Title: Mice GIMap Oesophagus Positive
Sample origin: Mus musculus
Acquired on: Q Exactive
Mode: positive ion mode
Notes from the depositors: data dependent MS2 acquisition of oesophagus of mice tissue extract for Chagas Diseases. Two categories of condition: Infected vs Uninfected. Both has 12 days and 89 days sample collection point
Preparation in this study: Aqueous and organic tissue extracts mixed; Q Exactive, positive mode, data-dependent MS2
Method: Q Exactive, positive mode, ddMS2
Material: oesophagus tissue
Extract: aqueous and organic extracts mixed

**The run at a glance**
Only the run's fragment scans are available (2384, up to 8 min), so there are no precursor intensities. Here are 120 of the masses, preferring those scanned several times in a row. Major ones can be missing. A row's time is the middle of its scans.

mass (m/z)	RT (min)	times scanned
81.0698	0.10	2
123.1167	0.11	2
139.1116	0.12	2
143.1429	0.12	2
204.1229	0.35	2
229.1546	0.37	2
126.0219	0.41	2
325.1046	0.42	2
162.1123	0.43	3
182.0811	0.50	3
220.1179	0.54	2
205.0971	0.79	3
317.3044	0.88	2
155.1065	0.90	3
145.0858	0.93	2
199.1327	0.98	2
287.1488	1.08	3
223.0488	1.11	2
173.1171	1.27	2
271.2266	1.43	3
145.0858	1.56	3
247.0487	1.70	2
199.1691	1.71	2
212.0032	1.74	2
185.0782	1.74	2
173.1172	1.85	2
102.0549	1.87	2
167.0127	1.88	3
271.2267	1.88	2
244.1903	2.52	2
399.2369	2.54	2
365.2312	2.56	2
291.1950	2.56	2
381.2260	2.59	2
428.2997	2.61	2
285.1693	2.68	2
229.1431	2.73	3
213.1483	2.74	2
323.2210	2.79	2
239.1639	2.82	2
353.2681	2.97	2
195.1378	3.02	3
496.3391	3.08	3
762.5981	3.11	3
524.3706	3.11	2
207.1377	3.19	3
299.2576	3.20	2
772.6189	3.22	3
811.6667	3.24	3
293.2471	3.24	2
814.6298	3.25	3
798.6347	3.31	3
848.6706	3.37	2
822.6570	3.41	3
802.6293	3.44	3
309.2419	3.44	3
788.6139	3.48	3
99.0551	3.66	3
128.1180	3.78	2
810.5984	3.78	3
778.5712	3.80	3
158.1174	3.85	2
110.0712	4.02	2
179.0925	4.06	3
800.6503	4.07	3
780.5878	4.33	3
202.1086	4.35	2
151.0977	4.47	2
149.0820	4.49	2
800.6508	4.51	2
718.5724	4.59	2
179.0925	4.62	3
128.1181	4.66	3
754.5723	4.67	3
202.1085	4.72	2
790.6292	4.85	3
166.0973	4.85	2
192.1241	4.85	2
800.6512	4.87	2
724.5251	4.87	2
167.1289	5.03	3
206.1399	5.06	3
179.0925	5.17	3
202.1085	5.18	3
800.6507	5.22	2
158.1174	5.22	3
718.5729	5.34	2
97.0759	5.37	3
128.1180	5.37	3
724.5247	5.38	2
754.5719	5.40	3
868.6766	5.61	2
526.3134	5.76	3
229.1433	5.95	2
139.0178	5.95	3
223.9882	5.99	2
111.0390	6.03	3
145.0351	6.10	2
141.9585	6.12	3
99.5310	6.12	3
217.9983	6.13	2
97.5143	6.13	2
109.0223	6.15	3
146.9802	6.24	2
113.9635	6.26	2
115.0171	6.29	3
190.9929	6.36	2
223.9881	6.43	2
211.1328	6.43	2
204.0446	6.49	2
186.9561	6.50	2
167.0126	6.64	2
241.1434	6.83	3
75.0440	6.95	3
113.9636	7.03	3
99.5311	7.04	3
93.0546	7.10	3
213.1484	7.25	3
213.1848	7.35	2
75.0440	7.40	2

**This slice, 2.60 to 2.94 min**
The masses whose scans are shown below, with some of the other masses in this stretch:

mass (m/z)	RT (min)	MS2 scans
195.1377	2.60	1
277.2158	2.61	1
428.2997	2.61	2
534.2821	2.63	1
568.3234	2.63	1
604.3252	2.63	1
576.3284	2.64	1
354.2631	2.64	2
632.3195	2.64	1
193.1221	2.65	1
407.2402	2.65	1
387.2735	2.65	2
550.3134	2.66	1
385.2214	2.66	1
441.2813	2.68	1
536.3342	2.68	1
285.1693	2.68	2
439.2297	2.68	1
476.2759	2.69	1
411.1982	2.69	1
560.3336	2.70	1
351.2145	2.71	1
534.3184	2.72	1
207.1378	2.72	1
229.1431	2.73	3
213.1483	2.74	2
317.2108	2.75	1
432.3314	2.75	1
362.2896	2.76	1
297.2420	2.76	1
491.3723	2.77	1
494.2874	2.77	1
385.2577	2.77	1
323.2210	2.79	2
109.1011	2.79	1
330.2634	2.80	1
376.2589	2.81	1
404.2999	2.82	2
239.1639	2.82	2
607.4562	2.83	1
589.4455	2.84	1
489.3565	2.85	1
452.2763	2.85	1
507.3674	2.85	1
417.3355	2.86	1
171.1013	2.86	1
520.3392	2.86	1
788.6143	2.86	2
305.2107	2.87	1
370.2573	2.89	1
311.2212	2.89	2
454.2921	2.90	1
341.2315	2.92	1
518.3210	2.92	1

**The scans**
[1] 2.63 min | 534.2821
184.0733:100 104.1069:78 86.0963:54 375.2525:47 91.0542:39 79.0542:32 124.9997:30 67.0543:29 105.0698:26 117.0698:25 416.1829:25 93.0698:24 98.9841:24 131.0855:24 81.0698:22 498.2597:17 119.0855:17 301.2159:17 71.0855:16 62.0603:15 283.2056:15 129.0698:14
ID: Ranked ion formulas (unconfirmed): C25H45NO9P+ 0.87; C30H41NNaO6+ 0.10. If right, neutral C25H44NO9P, [M+H]+. Under C25H45NO9P+: assigned ions: 498.2597 C25H41NO7P+, 416.1829 C19H31NO7P+, 375.2525 C23H35O4+, 301.2159 C20H29O2+, 283.2056 C20H27O+, 184.0733 C5H15NO4P+, 131.0855 C10H11+, 129.0698 C10H9+, 124.9997 C2H6O4P+, 119.0855 C9H11+, 117.0698 C9H9+, 105.0698 C8H9+, 104.1069 C5H14NO+, 98.9841 H4O4P+, 93.0698 C7H9+, 91.0542 C7H7+, 86.0963 C5H12N+, 81.0698 C6H9+, 79.0542 C6H7+, 71.0855 C5H11+, 67.0543 C5H7+, 62.0603 C2H8NO+.

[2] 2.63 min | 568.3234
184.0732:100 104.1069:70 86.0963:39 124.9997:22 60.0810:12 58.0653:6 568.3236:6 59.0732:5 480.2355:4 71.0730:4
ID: Tentatively the lipid PC 18:1;O2 (C26H50NO10P, [M+H]+). (p = 0.67).
Peaks: m/z 568.3236 C26H51NO10P+ precursor; m/z 184.0732 C5H15NO4P+; m/z 124.9997 C2H6O4P+; m/z 104.1069 C5H14NO+; m/z 86.0963 C5H12N+; m/z 60.0810 C3H10N+; m/z 58.0653 C3H8N+

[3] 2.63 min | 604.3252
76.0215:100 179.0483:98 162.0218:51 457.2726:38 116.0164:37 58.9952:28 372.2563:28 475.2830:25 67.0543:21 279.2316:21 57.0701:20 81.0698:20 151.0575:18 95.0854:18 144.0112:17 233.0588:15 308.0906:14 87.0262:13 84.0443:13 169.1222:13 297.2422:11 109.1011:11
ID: Ion C28H50N3O9S+, likely [M+H]+ of C28H49N3O9S; structure open. (p = 0.80). Likely class: Carboxylic acids and derivatives.
Peaks: m/z 475.2830 C23H43N2O6S+; m/z 457.2726 C23H41N2O5S+; m/z 372.2563 C20H38NO3S+; m/z 297.2422 C18H33O3+; m/z 279.2316 C18H31O2+; m/z 169.1222 C10H17O2+; m/z 162.0218 C5H8NO3S+; m/z 151.0575 C9H11S+; m/z 144.0112 C5H6NO2S+; m/z 116.0164 C4H6NOS+; m/z 109.1011 C8H13+; m/z 95.0854 C7H11+; m/z 87.0262 C4H7S+; m/z 84.0443 C4H6NO+; m/z 81.0698 C6H9+; m/z 76.0215 C2H6NS+; m/z 67.0543 C5H7+; m/z 58.9952 C2H3S+; m/z 57.0701 C4H9+

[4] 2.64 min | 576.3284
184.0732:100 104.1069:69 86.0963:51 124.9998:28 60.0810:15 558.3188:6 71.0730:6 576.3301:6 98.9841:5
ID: Ion C28H51NO9P+, likely [M+H]+ of C28H50NO9P; structure open. (p = 0.98).
Peaks: m/z 576.3301 C28H51NO9P+ precursor; m/z 558.3188 C28H49NO8P+; m/z 184.0732 C5H15NO4P+; m/z 124.9998 C2H6O4P+; m/z 104.1069 C5H14NO+; m/z 98.9841 H4O4P+; m/z 86.0963 C5H12N+; m/z 60.0810 C3H10N+

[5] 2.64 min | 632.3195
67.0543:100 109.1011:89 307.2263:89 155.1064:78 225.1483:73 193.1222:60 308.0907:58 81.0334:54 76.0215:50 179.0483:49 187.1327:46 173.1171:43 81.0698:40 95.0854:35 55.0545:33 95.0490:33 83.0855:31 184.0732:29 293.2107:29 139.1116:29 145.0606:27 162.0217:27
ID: Ion C29H50N3O10S+, likely [M+H]+ of C29H49N3O10S; structure open. (p = 0.72).
Candidates for C29H49N3O10S [M+H]+, with the chance of each: CCCCCC(O)C(C=CC(=O)CCCCCCCC(=O)OC)SCC(NC(=O)CCC(N)C(=O)O)C(=O)NCC(=O)O (in silico): 0.07; CCC=CCC=CC(SCC(NC(=O)CCC(N)C(=O)O)C(=O)NCC(=O)O)C(O)C(O)CCCCCCCC(=O)OC (in silico): 0.03; none of these: 0.90
Peaks: m/z 307.2263 C19H31O3+; m/z 293.2107 C18H29O3+; m/z 225.1483 C13H21O3+; m/z 193.1222 C12H17O2+; m/z 187.1327 C10H19O3+; m/z 173.1171 C9H17O3+; m/z 162.0217 C5H8NO3S+; m/z 155.1064 C9H15O2+; m/z 145.0606 C5H9N2O3+; m/z 139.1116 C9H15O+; m/z 109.1011 C8H13+; m/z 95.0854 C7H11+; m/z 95.0490 C6H7O+; m/z 83.0855 C6H11+; m/z 81.0698 C6H9+; m/z 81.0334 C5H5O+; m/z 76.0215 C2H6NS+; m/z 67.0543 C5H7+; m/z 55.0545 C4H7+

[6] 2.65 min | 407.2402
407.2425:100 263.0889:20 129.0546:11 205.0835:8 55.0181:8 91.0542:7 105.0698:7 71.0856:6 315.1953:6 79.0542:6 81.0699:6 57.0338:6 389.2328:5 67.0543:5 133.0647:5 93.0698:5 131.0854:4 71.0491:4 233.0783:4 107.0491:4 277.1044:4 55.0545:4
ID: Tentative composition C21H36NaO6+. This ion alone may not settle the call. (p = 0.69).
Peaks: m/z 407.2425 C21H36NaO6+ precursor; m/z 315.1953 C20H27O3+; m/z 277.1044 C13H18NaO5+; m/z 263.0889 C12H16NaO5+; m/z 233.0783 C11H14NaO4+; m/z 205.0835 C10H14NaO3+; m/z 133.0647 C9H9O+; m/z 131.0854 C10H11+; m/z 129.0546 C6H9O3+; m/z 107.0491 C7H7O+; m/z 105.0698 C8H9+; m/z 93.0698 C7H9+; m/z 91.0542 C7H7+; m/z 81.0699 C6H9+; m/z 79.0542 C6H7+; m/z 71.0856 C5H11+; m/z 71.0491 C4H7O+; m/z 67.0543 C5H7+; m/z 57.0338 C3H5O+; m/z 55.0545 C4H7+; m/z 55.0181 C3H3O+

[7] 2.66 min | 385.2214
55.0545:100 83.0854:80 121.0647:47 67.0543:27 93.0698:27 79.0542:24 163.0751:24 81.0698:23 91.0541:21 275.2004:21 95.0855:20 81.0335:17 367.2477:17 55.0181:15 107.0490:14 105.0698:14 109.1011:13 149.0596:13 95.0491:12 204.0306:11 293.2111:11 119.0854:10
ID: Tentative composition C20H33O7+. (p = 0.81).
Peaks: m/z 293.2111 C18H29O3+; m/z 275.2004 C18H27O2+; m/z 163.0751 C10H11O2+; m/z 149.0596 C9H9O2+; m/z 121.0647 C8H9O+; m/z 119.0854 C9H11+; m/z 109.1011 C8H13+; m/z 107.0490 C7H7O+; m/z 105.0698 C8H9+; m/z 95.0855 C7H11+; m/z 95.0491 C6H7O+; m/z 93.0698 C7H9+; m/z 91.0541 C7H7+; m/z 83.0854 C6H11+; m/z 81.0698 C6H9+; m/z 81.0335 C5H5O+; m/z 79.0542 C6H7+; m/z 67.0543 C5H7+; m/z 55.0545 C4H7+; m/z 55.0181 C3H3O+

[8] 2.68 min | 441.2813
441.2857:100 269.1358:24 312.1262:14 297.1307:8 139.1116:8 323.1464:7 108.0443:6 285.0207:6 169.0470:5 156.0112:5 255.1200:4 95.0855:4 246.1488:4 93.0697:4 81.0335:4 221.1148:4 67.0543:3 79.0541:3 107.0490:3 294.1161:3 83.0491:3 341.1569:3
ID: Low-mass fragments fit 139.1116 C9H15O+, 108.0443 C6H6NO+, 107.0490 C7H7O+, 95.0855 C7H11+, 93.0697 C7H9+, 83.0491 C5H7O+, 81.0335 C5H5O+, 79.0541 C6H7+, 67.0543 C5H7+.

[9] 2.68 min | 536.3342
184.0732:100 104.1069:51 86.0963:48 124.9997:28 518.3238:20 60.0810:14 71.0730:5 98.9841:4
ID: Tentatively the lipid LPC 18:2;O (C26H50NO8P, [M+H]+). (p = 0.94).
Peaks: m/z 518.3238 C26H49NO7P+; m/z 184.0732 C5H15NO4P+; m/z 124.9997 C2H6O4P+; m/z 104.1069 C5H14NO+; m/z 98.9841 H4O4P+; m/z 86.0963 C5H12N+; m/z 60.0810 C3H10N+

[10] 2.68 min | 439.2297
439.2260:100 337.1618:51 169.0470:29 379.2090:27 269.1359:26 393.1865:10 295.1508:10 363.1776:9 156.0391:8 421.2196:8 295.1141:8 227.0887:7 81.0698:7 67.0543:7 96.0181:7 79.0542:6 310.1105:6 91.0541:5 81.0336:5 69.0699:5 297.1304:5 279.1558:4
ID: Ranked ion formulas (unconfirmed): C21H36NaO8+ 0.63. If right, neutral C21H36O8, [M+Na]+. Under C21H36NaO8+: assigned product ions: 421.2196 C21H34NaO7+, 379.2090 C19H32NaO6+, 363.1776 C18H28NaO6+, 337.1618 C16H26NaO6+, 297.1304 C13H22NaO6+, 295.1508 C14H24NaO5+, 295.1141 C13H20NaO6+, 279.1558 C14H24NaO4+, 269.1359 C12H22NaO5+, 227.0887 C9H16NaO5+, 169.0470 C6H10NaO4+, 91.0541 C7H7+, 81.0698 C6H9+, 81.0336 C5H5O+, 79.0542 C6H7+, 69.0699 C5H9+, 67.0543 C5H7+. Neutral losses: H2O to 421.2196, C2H4O2 to 379.2090.

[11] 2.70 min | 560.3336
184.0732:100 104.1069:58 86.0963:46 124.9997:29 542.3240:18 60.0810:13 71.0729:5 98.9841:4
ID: Ion C28H51NO8P+, likely [M+H]+ of C28H50NO8P; structure open. (p = 0.99).
Peaks: m/z 542.3240 C28H49NO7P+; m/z 184.0732 C5H15NO4P+; m/z 124.9997 C2H6O4P+; m/z 104.1069 C5H14NO+; m/z 98.9841 H4O4P+; m/z 86.0963 C5H12N+; m/z 60.0810 C3H10N+

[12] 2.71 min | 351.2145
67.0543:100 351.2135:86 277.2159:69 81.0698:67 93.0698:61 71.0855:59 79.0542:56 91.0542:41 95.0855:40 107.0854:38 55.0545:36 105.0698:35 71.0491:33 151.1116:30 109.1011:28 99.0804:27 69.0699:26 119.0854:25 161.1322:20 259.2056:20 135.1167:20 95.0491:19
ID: Tentative composition C18H32NaO5+. This ion alone may not settle the call. (p = 0.50).
Peaks: m/z 351.2135 C18H32NaO5+ precursor; m/z 277.2159 C18H29O2+; m/z 259.2056 C18H27O+; m/z 161.1322 C12H17+; m/z 151.1116 C10H15O+; m/z 135.1167 C10H15+; m/z 119.0854 C9H11+; m/z 109.1011 C8H13+; m/z 107.0854 C8H11+; m/z 105.0698 C8H9+; m/z 99.0804 C6H11O+; m/z 95.0855 C7H11+; m/z 95.0491 C6H7O+; m/z 93.0698 C7H9+; m/z 91.0542 C7H7+; m/z 81.0698 C6H9+; m/z 79.0542 C6H7+; m/z 71.0855 C5H11+; m/z 71.0491 C4H7O+; m/z 69.0699 C5H9+; m/z 67.0543 C5H7+; m/z 55.0545 C4H7+

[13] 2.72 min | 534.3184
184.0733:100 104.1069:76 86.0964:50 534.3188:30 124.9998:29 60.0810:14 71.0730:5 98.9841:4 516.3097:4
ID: Probably PC 18:2, C26H48NO8P, as [M+H]+. (p = 0.71).
Peaks: m/z 534.3188 C26H49NO8P+ precursor; m/z 184.0733 C5H15NO4P+; m/z 124.9998 C2H6O4P+; m/z 104.1069 C5H14NO+; m/z 98.9841 H4O4P+; m/z 86.0964 C5H12N+; m/z 60.0810 C3H10N+

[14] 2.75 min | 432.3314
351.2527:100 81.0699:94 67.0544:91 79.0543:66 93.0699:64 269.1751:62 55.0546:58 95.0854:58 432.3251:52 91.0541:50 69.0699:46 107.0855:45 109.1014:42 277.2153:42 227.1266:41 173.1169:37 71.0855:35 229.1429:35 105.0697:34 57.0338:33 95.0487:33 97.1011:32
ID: Tentative composition C23H46NO6+. This ion alone may not settle the call. (p = 0.86).
Peaks: m/z 351.2527 C21H35O4+; m/z 229.1429 C12H21O4+; m/z 173.1169 C9H17O3+; m/z 109.1014 C8H13+; m/z 107.0855 C8H11+; m/z 105.0697 C8H9+; m/z 97.1011 C7H13+; m/z 95.0854 C7H11+; m/z 95.0487 C6H7O+; m/z 93.0699 C7H9+; m/z 91.0541 C7H7+; m/z 81.0699 C6H9+; m/z 79.0543 C6H7+; m/z 71.0855 C5H11+; m/z 69.0699 C5H9+; m/z 67.0544 C5H7+; m/z 57.0338 C3H5O+; m/z 55.0546 C4H7+

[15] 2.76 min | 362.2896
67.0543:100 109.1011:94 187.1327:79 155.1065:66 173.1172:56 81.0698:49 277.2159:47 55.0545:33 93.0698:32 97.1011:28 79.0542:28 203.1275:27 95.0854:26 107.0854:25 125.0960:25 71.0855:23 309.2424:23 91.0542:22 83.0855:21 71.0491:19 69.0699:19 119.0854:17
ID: Ion C19H40NO5+, likely [M+NH4]+ of C19H36O5; structure open. (p = 0.98).
Peaks: m/z 309.2424 C19H33O3+; m/z 277.2159 C18H29O2+; m/z 203.1275 C10H19O4+; m/z 187.1327 C10H19O3+; m/z 173.1172 C9H17O3+; m/z 155.1065 C9H15O2+; m/z 125.0960 C8H13O+; m/z 119.0854 C9H11+; m/z 109.1011 C8H13+; m/z 107.0854 C8H11+; m/z 97.1011 C7H13+; m/z 95.0854 C7H11+; m/z 93.0698 C7H9+; m/z 91.0542 C7H7+; m/z 83.0855 C6H11+; m/z 81.0698 C6H9+; m/z 79.0542 C6H7+; m/z 71.0855 C5H11+; m/z 71.0491 C4H7O+; m/z 69.0699 C5H9+; m/z 67.0543 C5H7+; m/z 55.0545 C4H7+

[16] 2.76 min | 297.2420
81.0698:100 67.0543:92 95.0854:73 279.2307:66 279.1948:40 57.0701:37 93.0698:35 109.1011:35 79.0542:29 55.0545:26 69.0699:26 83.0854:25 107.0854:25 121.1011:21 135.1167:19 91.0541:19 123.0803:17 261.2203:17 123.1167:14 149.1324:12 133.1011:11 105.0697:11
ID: Tentatively the lipid FA 18:1;O2 (C18H34O4, [M+H-H2O]+). (p = 0.54).
Peaks: m/z 261.2203 C18H29O+; m/z 149.1324 C11H17+; m/z 135.1167 C10H15+; m/z 133.1011 C10H13+; m/z 123.1167 C9H15+; m/z 123.0803 C8H11O+; m/z 109.1011 C8H13+; m/z 107.0854 C8H11+; m/z 105.0697 C8H9+; m/z 95.0854 C7H11+; m/z 93.0698 C7H9+; m/z 91.0541 C7H7+; m/z 83.0854 C6H11+; m/z 81.0698 C6H9+; m/z 79.0542 C6H7+; m/z 69.0699 C5H9+; m/z 67.0543 C5H7+; m/z 57.0701 C4H9+; m/z 55.0545 C4H7+

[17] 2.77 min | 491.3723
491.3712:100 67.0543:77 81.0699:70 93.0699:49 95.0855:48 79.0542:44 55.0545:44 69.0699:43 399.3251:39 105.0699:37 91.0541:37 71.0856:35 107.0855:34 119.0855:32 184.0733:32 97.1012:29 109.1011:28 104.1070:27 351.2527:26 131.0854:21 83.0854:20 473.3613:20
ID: Neutral losses: H2O to 473.3613. Low-mass fragments fit 131.0854 C10H11+, 119.0855 C9H11+, 109.1011 C8H13+, 107.0855 C8H11+, 105.0699 C8H9+, 104.1070 C5H14NO+, 97.1012 C7H13+, 95.0855 C7H11+, 93.0699 C7H9+, 91.0541 C7H7+, 83.0854 C6H11+, 81.0699 C6H9+, 79.0542 C6H7+, 71.0856 C5H11+, 69.0699 C5H9+, 67.0543 C5H7+, 55.0545 C4H7+. Commonly read as 104.1070 (choline), 91.0541 (benzyl or tropylium), though other structures fit.

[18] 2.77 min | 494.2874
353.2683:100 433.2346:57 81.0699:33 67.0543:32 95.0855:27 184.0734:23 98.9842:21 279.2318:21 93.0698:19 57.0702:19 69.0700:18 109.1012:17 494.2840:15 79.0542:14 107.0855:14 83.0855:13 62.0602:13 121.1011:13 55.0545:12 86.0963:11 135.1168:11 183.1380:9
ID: Tentative composition C23H45NO8P+. (p = 0.89).
Peaks: m/z 494.2840 C23H45NO8P+ precursor; m/z 433.2346 C21H38O7P+; m/z 353.2683 C21H37O4+; m/z 279.2318 C18H31O2+; m/z 184.0734 C5H15NO4P+; m/z 183.1380 C11H19O2+; m/z 135.1168 C10H15+; m/z 109.1012 C8H13+; m/z 107.0855 C8H11+; m/z 98.9842 H4O4P+; m/z 95.0855 C7H11+; m/z 93.0698 C7H9+; m/z 86.0963 C5H12N+; m/z 83.0855 C6H11+; m/z 81.0699 C6H9+; m/z 79.0542 C6H7+; m/z 69.0700 C5H9+; m/z 67.0543 C5H7+; m/z 62.0602 C2H8NO+; m/z 57.0702 C4H9+; m/z 55.0545 C4H7+

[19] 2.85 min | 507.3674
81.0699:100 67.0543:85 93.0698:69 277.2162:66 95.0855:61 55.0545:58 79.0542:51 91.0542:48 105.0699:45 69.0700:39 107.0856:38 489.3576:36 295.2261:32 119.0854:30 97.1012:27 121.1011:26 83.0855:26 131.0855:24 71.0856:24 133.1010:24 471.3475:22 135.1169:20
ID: The ion is C30H51O6+. (p = 0.98).
Peaks: m/z 489.3576 C30H49O5+; m/z 471.3475 C30H47O4+; m/z 295.2261 C18H31O3+; m/z 277.2162 C18H29O2+; m/z 135.1169 C10H15+; m/z 133.1010 C10H13+; m/z 131.0855 C10H11+; m/z 119.0854 C9H11+; m/z 107.0856 C8H11+; m/z 105.0699 C8H9+; m/z 97.1012 C7H13+; m/z 95.0855 C7H11+; m/z 93.0698 C7H9+; m/z 91.0542 C7H7+; m/z 83.0855 C6H11+; m/z 81.0699 C6H9+; m/z 79.0542 C6H7+; m/z 71.0856 C5H11+; m/z 69.0700 C5H9+; m/z 67.0543 C5H7+; m/z 55.0545 C4H7+

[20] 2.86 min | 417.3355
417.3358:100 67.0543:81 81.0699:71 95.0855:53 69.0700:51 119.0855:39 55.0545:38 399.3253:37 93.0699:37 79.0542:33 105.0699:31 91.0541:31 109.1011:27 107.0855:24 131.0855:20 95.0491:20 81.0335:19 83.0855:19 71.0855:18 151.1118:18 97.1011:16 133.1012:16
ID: The ion is C27H45O3+. (p = 1.00).
Peaks: m/z 417.3358 C27H45O3+ precursor; m/z 399.3253 C27H43O2+; m/z 151.1118 C10H15O+; m/z 133.1012 C10H13+; m/z 131.0855 C10H11+; m/z 119.0855 C9H11+; m/z 109.1011 C8H13+; m/z 107.0855 C8H11+; m/z 105.0699 C8H9+; m/z 97.1011 C7H13+; m/z 95.0855 C7H11+; m/z 95.0491 C6H7O+; m/z 93.0699 C7H9+; m/z 91.0541 C7H7+; m/z 83.0855 C6H11+; m/z 81.0699 C6H9+; m/z 81.0335 C5H5O+; m/z 79.0542 C6H7+; m/z 71.0855 C5H11+; m/z 69.0700 C5H9+; m/z 67.0543 C5H7+; m/z 55.0545 C4H7+

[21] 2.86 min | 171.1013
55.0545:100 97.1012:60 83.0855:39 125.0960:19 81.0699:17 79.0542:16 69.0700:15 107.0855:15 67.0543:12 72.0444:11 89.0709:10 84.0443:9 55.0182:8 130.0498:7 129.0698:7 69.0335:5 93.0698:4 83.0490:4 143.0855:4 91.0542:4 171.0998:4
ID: The ion is C9H15O3+. (p = 1.00). Likely class: Lactones.
Peaks: m/z 171.0998 C9H15O3+ precursor; m/z 125.0960 C8H13O+; m/z 107.0855 C8H11+; m/z 97.1012 C7H13+; m/z 93.0698 C7H9+; m/z 83.0855 C6H11+; m/z 83.0490 C5H7O+; m/z 81.0699 C6H9+; m/z 79.0542 C6H7+; m/z 69.0700 C5H9+; m/z 69.0335 C4H5O+; m/z 67.0543 C5H7+; m/z 55.0545 C4H7+; m/z 55.0182 C3H3O+

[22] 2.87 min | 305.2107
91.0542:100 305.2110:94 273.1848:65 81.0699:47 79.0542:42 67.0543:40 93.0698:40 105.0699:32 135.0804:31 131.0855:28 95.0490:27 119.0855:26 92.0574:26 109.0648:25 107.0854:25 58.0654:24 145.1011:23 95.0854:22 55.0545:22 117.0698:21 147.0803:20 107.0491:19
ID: The ion is C19H29O3+. (p = 1.00).
Peaks: m/z 305.2110 C19H29O3+ precursor; m/z 273.1848 C18H25O2+; m/z 147.0803 C10H11O+; m/z 145.1011 C11H13+; m/z 135.0804 C9H11O+; m/z 131.0855 C10H11+; m/z 119.0855 C9H11+; m/z 117.0698 C9H9+; m/z 109.0648 C7H9O+; m/z 107.0854 C8H11+; m/z 107.0491 C7H7O+; m/z 105.0699 C8H9+; m/z 95.0854 C7H11+; m/z 95.0490 C6H7O+; m/z 93.0698 C7H9+; m/z 91.0542 C7H7+; m/z 81.0699 C6H9+; m/z 79.0542 C6H7+; m/z 67.0543 C5H7+; m/z 55.0545 C4H7+

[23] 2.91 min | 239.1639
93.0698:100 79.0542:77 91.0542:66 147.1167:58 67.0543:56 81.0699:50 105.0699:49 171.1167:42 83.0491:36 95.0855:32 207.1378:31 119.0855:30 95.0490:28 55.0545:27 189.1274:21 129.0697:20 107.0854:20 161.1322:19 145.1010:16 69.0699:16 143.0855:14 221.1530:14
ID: The ion is C14H23O3+. (p = 1.00).
Peaks: m/z 221.1530 C14H21O2+; m/z 207.1378 C13H19O2+; m/z 189.1274 C13H17O+; m/z 171.1167 C13H15+; m/z 161.1322 C12H17+; m/z 147.1167 C11H15+; m/z 145.1010 C11H13+; m/z 143.0855 C11H11+; m/z 129.0697 C10H9+; m/z 119.0855 C9H11+; m/z 107.0854 C8H11+; m/z 105.0699 C8H9+; m/z 95.0855 C7H11+; m/z 95.0490 C6H7O+; m/z 93.0698 C7H9+; m/z 91.0542 C7H7+; m/z 83.0491 C5H7O+; m/z 81.0699 C6H9+; m/z 79.0542 C6H7+; m/z 69.0699 C5H9+; m/z 67.0543 C5H7+; m/z 55.0545 C4H7+

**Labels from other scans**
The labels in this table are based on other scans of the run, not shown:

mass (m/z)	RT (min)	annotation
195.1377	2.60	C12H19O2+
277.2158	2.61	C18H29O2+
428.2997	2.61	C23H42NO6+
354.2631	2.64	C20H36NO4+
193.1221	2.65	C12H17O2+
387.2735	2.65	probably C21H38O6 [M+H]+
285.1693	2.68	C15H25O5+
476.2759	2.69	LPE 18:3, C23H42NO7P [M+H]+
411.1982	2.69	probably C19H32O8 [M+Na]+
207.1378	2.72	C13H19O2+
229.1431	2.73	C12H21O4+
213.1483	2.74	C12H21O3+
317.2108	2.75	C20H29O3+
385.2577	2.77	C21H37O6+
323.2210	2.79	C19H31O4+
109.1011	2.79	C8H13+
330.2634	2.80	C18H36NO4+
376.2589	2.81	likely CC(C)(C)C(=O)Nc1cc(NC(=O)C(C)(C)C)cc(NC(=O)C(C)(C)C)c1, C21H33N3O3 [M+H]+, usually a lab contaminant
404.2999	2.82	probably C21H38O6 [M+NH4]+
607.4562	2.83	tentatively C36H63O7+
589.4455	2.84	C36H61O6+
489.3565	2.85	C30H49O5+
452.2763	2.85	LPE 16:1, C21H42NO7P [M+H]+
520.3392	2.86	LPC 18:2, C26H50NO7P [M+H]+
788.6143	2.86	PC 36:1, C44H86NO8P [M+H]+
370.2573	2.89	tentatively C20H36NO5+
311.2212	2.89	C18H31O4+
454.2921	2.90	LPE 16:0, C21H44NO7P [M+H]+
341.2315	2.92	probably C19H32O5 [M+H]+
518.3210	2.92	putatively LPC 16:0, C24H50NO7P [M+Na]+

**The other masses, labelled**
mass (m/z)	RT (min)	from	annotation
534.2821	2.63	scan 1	unknown
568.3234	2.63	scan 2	tentatively PC 18:1;O2, C26H50NO10P [M+H]+
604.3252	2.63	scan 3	probably C28H49N3O9S [M+H]+
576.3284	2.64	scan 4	probably C28H50NO9P [M+H]+
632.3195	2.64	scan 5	probably C29H49N3O10S [M+H]+
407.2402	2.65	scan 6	tentatively C21H36NaO6+
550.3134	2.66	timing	probably [M+H-H2O]+ of the molecule that gives 568.3234 (tentatively PC 18:1;O2)
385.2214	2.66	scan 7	tentatively C20H33O7+
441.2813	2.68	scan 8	unknown
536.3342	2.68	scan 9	tentatively LPC 18:2;O, C26H50NO8P [M+H]+
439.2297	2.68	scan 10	unknown
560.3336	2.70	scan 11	probably C28H50NO8P [M+H]+
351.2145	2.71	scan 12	tentatively C18H32NaO5+
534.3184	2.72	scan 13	likely PC 18:2, C26H48NO8P [M+H]+
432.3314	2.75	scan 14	tentatively C23H46NO6+
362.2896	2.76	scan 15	probably C19H36O5 [M+NH4]+
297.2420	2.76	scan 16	tentatively FA 18:1;O2, C18H34O4 [M+H-H2O]+
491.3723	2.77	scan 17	unknown
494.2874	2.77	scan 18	tentatively C23H45NO8P+
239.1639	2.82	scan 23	C14H23O3+
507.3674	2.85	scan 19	C30H51O6+
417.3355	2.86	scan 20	C27H45O3+
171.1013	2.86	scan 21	C9H15O3+
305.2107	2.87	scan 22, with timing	probably [M+H-2H2O]+ of the molecule that gives 341.2315 (C19H32O5)

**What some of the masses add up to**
- At 2.63 min, 2 masses probably come from one molecule, tentatively PC 18:1;O2 (C26H50NO10P): 568.3234 [M+H]+ and 550.3134 [M+H-H2O]+.
- At 2.92 min, 2 masses probably come from one molecule, C19H32O5: 341.2315 [M+H]+ and 305.2107 [M+H-2H2O]+.